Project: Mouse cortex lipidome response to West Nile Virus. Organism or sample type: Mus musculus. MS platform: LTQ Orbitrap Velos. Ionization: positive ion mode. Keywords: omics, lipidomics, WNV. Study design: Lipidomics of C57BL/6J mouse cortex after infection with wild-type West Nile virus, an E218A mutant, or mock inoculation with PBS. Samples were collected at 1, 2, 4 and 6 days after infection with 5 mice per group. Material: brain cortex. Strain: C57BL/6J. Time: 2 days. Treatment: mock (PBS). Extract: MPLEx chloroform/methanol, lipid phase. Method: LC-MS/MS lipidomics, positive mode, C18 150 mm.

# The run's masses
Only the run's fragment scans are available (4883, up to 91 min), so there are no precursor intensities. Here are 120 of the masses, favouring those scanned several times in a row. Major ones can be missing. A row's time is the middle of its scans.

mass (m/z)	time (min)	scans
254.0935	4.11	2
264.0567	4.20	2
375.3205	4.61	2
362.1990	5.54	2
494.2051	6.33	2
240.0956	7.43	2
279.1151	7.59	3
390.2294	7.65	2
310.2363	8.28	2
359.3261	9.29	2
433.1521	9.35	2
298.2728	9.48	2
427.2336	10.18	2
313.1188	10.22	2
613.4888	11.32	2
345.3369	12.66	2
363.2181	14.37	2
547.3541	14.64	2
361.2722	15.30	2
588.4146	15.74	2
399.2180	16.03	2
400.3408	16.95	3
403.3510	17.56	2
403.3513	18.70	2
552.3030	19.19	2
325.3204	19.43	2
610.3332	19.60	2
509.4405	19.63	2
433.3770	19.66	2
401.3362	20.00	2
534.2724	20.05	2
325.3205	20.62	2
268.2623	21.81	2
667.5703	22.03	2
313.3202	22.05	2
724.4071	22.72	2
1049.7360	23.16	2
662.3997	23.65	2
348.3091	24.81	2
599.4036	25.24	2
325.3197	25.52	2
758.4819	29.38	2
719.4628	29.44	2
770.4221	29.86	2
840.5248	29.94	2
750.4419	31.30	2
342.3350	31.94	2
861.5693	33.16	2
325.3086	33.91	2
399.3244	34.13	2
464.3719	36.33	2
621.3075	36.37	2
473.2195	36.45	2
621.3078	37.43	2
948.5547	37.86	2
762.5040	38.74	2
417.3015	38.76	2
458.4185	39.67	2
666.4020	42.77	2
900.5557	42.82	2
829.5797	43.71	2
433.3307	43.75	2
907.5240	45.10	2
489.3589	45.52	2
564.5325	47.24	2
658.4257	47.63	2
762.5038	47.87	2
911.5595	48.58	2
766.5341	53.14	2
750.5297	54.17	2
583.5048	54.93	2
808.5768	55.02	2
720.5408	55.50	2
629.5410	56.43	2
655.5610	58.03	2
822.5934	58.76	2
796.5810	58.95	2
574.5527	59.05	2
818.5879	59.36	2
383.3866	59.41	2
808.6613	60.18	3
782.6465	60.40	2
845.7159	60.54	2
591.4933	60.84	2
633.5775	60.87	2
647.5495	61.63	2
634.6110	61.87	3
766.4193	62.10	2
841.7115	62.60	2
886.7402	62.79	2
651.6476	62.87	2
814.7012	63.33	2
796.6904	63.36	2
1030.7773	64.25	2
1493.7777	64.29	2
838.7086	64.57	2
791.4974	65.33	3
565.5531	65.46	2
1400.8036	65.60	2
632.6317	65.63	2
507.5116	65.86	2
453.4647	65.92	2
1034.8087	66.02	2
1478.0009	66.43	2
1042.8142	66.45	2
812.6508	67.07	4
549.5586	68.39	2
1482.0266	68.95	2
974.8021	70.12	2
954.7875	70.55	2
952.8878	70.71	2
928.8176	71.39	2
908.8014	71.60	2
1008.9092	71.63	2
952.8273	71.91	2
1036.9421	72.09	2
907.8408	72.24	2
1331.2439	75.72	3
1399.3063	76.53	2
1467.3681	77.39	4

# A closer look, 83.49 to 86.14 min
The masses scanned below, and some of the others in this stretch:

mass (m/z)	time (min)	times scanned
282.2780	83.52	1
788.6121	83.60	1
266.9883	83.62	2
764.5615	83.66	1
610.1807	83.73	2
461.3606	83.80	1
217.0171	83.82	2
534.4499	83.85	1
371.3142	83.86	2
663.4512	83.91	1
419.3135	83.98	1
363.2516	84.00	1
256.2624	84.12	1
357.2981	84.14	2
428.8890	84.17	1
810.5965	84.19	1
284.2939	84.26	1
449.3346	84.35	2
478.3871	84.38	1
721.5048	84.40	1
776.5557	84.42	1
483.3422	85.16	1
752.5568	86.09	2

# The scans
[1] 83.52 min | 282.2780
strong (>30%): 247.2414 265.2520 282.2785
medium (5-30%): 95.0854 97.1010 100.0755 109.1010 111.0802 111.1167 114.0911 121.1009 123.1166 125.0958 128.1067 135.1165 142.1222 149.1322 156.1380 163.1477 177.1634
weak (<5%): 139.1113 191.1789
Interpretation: Tentatively the lipid FA 18:1 amide (C18H35NO, [M+H]+).
Peaks:
95.0854 C7H11+ (C11H25NO lost)
97.1010 C7H13+ (C11H23NO lost)
100.0755 C5H10NO+ (C13H26 lost)
109.1010 C8H13+ (C10H23NO lost)
111.0802 C7H11O+ (C11H25N lost)
111.1167 C8H15+ (C10H21NO lost)
114.0911 C6H12NO+ (C12H24 lost)
121.1009 C9H13+
123.1166 C9H15+ (C9H21NO lost)
125.0958 C8H13O+ (C10H23N lost)
128.1067 C7H14NO+ (C11H22 lost)
135.1165 C10H15+
139.1113 C9H15O+ (C9H21N lost)
142.1222 C8H16NO+ (C10H20 lost)
149.1322 C11H17+
156.1380 C9H18NO+ (C9H18 lost)
247.2414 C18H31+ (H2O + NH3 lost)
265.2520 C18H33O+ (NH3 lost)
282.2785 C18H36NO+ (precursor)

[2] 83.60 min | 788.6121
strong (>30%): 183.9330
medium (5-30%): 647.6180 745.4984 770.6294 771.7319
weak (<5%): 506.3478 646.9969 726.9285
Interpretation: Ion formula probably C44H87NO8P+. A better scan would help confirm this.

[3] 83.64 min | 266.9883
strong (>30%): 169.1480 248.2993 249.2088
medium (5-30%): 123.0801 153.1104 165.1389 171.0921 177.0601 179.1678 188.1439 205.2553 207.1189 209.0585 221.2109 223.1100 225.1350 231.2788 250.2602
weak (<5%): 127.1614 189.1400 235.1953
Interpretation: Reads as inorganic or metal-containing ion. A better scan would help confirm this.

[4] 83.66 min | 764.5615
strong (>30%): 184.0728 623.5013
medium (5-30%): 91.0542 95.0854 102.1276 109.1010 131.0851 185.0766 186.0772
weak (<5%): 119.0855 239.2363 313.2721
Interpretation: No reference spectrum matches. No formula scored well. Small ions: 131.0851 C10H11+, 109.1010 C8H13+, 102.1276 C6H16N+, 95.0854 C7H11+, 91.0542 C7H7+.

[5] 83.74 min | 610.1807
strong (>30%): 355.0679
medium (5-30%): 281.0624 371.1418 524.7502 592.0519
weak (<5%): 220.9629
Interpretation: Reads as siloxane background ion. A better scan would help confirm this.

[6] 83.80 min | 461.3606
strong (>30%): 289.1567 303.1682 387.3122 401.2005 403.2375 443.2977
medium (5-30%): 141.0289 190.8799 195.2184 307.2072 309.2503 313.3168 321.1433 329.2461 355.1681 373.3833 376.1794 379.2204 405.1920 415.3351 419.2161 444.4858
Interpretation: Ion formula probably C29H49O4+. A better scan would help confirm this. Much of the strong signal is not assigned to this ion.

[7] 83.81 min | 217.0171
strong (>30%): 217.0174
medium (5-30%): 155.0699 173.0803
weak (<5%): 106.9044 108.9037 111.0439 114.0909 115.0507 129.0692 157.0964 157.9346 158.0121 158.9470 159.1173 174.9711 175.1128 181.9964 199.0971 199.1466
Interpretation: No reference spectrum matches. No formula scored well. Losses from the precursor: C3H6 to 174.9711. Small ions: 111.0439 C6H7O2+.

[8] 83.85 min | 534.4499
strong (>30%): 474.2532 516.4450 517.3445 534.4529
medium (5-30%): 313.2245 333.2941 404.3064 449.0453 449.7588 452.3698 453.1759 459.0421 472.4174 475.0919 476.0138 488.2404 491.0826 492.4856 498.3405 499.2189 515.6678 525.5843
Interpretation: Ion formula probably C33H60NO4+. Much of the strong signal is not assigned to this ion.

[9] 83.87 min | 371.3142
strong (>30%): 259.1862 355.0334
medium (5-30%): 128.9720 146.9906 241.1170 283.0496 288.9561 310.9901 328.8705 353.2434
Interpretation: Ion formula C22H43O4+; adduct and structure open. A better scan would help confirm this. Much of the strong signal is not assigned to this ion.

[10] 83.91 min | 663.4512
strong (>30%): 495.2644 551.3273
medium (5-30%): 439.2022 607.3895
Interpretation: Likely Tris(2,4-di-tert-butylphenyl)phosphate, CC(C)(C)c1ccc(OP(=O)(Oc2ccc(C(C)(C)C)cc2C(C)(C)C)Oc2ccc(C(C)(C)C)cc2C(C)(C)C)c(C(C)(C)C)c1 (C42H63O4P, [M+H]+). Class: Organic phosphoric acids and derivatives.
Structure candidates for C42H63O4P [M+H]+, most likely first:
Tris(2,4-di-tert-butylphenyl)phosphate, CC(C)(C)c1ccc(OP(=O)(Oc2ccc(C(C)(C)C)cc2C(C)(C)C)Oc2ccc(C(C)(C)C)cc2C(C)(C)C)c(C(C)(C)C)c1: 80%
tris(3,5-ditert-butylphenyl) phosphate, CC(C)(C)c1cc(OP(=O)(Oc2cc(C(C)(C)C)cc(C(C)(C)C)c2)Oc2cc(C(C)(C)C)cc(C(C)(C)C)c2)cc(C(C)(C)C)c1: 4%
other: 16%
Peaks:
439.2022 C26H32O4P+
495.2644 C30H40O4P+ (C12H24 lost)
551.3273 C34H48O4P+ (C8H16 lost)
607.3895 C38H56O4P+ (C4H8 lost)

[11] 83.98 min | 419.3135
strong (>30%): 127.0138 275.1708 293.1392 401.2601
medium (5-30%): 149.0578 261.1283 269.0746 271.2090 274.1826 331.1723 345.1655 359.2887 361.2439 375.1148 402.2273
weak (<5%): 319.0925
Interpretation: Ion formula probably C26H43O4+. A better scan would help confirm this. Much of the strong signal is not assigned to this ion.

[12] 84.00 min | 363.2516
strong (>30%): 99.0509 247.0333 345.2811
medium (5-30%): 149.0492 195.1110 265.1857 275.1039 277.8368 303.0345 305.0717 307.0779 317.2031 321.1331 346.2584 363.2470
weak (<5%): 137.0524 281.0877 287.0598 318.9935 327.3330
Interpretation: Ion formula probably C22H35O4+. A better scan would help confirm this. Much of the strong signal is not assigned to this ion.

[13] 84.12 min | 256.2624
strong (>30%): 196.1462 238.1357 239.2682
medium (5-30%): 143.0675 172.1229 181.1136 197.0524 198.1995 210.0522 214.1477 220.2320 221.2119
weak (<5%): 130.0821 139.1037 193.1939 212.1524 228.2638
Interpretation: Ion formula probably C16H34NO+. Much of the strong signal is not assigned to this ion.

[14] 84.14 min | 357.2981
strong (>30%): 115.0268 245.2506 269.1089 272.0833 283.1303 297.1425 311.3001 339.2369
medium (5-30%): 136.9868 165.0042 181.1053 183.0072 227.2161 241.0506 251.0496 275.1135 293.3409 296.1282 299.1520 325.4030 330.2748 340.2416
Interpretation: Ion formula probably C21H41O4+. Much of the strong signal is not assigned to this ion.

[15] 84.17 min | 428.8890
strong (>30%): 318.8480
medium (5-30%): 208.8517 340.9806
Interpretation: Ion formula C9H16Cl6O4P+; adduct and structure open. A better scan would help confirm this. Much of the strong signal is not assigned to this ion.

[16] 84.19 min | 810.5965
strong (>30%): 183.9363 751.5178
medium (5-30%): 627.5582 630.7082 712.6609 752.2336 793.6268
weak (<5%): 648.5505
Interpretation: Ion formula probably C46H85NO8P+. A better scan would help confirm this.

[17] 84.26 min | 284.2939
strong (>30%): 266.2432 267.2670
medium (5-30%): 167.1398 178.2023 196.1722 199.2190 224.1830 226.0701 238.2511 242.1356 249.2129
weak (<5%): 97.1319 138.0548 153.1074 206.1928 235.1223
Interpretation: Ion formula probably C18H38NO+.

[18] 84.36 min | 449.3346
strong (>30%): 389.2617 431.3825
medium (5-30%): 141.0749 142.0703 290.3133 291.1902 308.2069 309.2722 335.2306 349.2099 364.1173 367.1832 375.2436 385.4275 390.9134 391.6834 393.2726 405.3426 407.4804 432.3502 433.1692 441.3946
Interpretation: Ion formula probably C26H45N2O4+. A better scan would help confirm this.

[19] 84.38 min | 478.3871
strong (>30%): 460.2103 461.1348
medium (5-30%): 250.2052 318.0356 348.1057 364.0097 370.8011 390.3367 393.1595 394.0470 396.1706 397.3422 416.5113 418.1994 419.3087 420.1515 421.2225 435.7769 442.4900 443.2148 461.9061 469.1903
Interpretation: Ion formula probably C29H52NO4+. Much of the strong signal is not assigned to this ion.

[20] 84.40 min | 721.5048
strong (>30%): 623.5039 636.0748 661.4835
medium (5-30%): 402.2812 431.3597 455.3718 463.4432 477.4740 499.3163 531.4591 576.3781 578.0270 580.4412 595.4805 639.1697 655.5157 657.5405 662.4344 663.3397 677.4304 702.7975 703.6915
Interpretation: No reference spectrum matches. No formula scored well. Losses from the precursor: C3H9N to 662.4344, C2H4O2 to 661.4835.

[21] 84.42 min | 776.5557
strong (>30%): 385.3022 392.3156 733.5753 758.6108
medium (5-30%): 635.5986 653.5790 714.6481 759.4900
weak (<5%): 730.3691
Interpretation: Tentatively the lipid PE 40:5 (C45H80NO8P, [M+H-H2O]+).
Peaks:
392.3156 C24H42NO3+

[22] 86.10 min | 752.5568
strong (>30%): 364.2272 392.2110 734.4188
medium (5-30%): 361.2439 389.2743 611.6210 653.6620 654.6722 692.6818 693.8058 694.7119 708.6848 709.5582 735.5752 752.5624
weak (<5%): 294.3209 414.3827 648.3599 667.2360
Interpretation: Tentatively the lipid PE O-38:5 (C43H78NO7P, [M+H]+).
Peaks:
364.2272 C24H30NO2+
752.5624 C43H79NO7P+ (precursor)

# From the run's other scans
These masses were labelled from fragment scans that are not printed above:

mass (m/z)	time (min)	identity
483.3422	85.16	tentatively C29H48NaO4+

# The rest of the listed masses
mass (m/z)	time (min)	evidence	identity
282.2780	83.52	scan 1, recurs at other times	tentatively FA 18:1 amide, C18H35NO [M+H]+, usually a lab contaminant (perhaps background, or a peak's tail)
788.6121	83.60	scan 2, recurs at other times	tentatively C44H87NO8P+ (perhaps background, or a peak's tail)
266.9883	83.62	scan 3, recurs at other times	probably an inorganic or metal-containing ion (perhaps background, or a peak's tail)
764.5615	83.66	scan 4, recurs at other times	no label (perhaps background, or a peak's tail)
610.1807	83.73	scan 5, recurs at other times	probably a siloxane background ion (perhaps background, or a peak's tail)
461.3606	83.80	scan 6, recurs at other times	tentatively C29H49O4+ (the spectrum may be mixed) (perhaps background, or a peak's tail)
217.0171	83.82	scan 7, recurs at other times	no label (perhaps background, or a peak's tail)
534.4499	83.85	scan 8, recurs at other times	tentatively C33H60NO4+ (the spectrum may be mixed) (perhaps background, or a peak's tail)
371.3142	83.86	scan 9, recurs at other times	probably C22H43O4+ (the spectrum may be mixed) (perhaps background, or a peak's tail)
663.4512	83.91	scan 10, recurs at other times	likely Tris(2,4-di-tert-butylphenyl)phosphate, C42H63O4P [M+H]+, usually a lab contaminant (perhaps background, or a peak's tail)
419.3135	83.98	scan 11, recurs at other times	tentatively C26H43O4+ (the spectrum may be mixed) (perhaps background, or a peak's tail)
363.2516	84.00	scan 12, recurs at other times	tentatively C22H35O4+ (the spectrum may be mixed) (perhaps background, or a peak's tail)
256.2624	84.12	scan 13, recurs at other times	tentatively C16H34NO+ (the spectrum may be mixed) (perhaps background, or a peak's tail)
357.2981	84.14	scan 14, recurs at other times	tentatively C21H41O4+ (the spectrum may be mixed) (perhaps background, or a peak's tail)
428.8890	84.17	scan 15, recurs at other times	probably C9H16Cl6O4P+ (the spectrum may be mixed) (perhaps background, or a peak's tail)
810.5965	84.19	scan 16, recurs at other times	tentatively C46H85NO8P+ (perhaps background, or a peak's tail)
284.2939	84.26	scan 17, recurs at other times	tentatively C18H38NO+ (perhaps background, or a peak's tail)
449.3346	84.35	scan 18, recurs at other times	tentatively C26H45N2O4+ (perhaps background, or a peak's tail)
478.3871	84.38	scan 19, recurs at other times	tentatively C29H52NO4+ (the spectrum may be mixed) (perhaps background, or a peak's tail)
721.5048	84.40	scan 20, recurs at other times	no label (perhaps background, or a peak's tail)
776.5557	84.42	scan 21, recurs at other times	tentatively PE 40:5, C45H80NO8P [M+H-H2O]+ (perhaps background, or a peak's tail)
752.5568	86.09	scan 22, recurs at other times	tentatively PE O-38:5, C43H78NO7P [M+H]+ (perhaps background, or a peak's tail)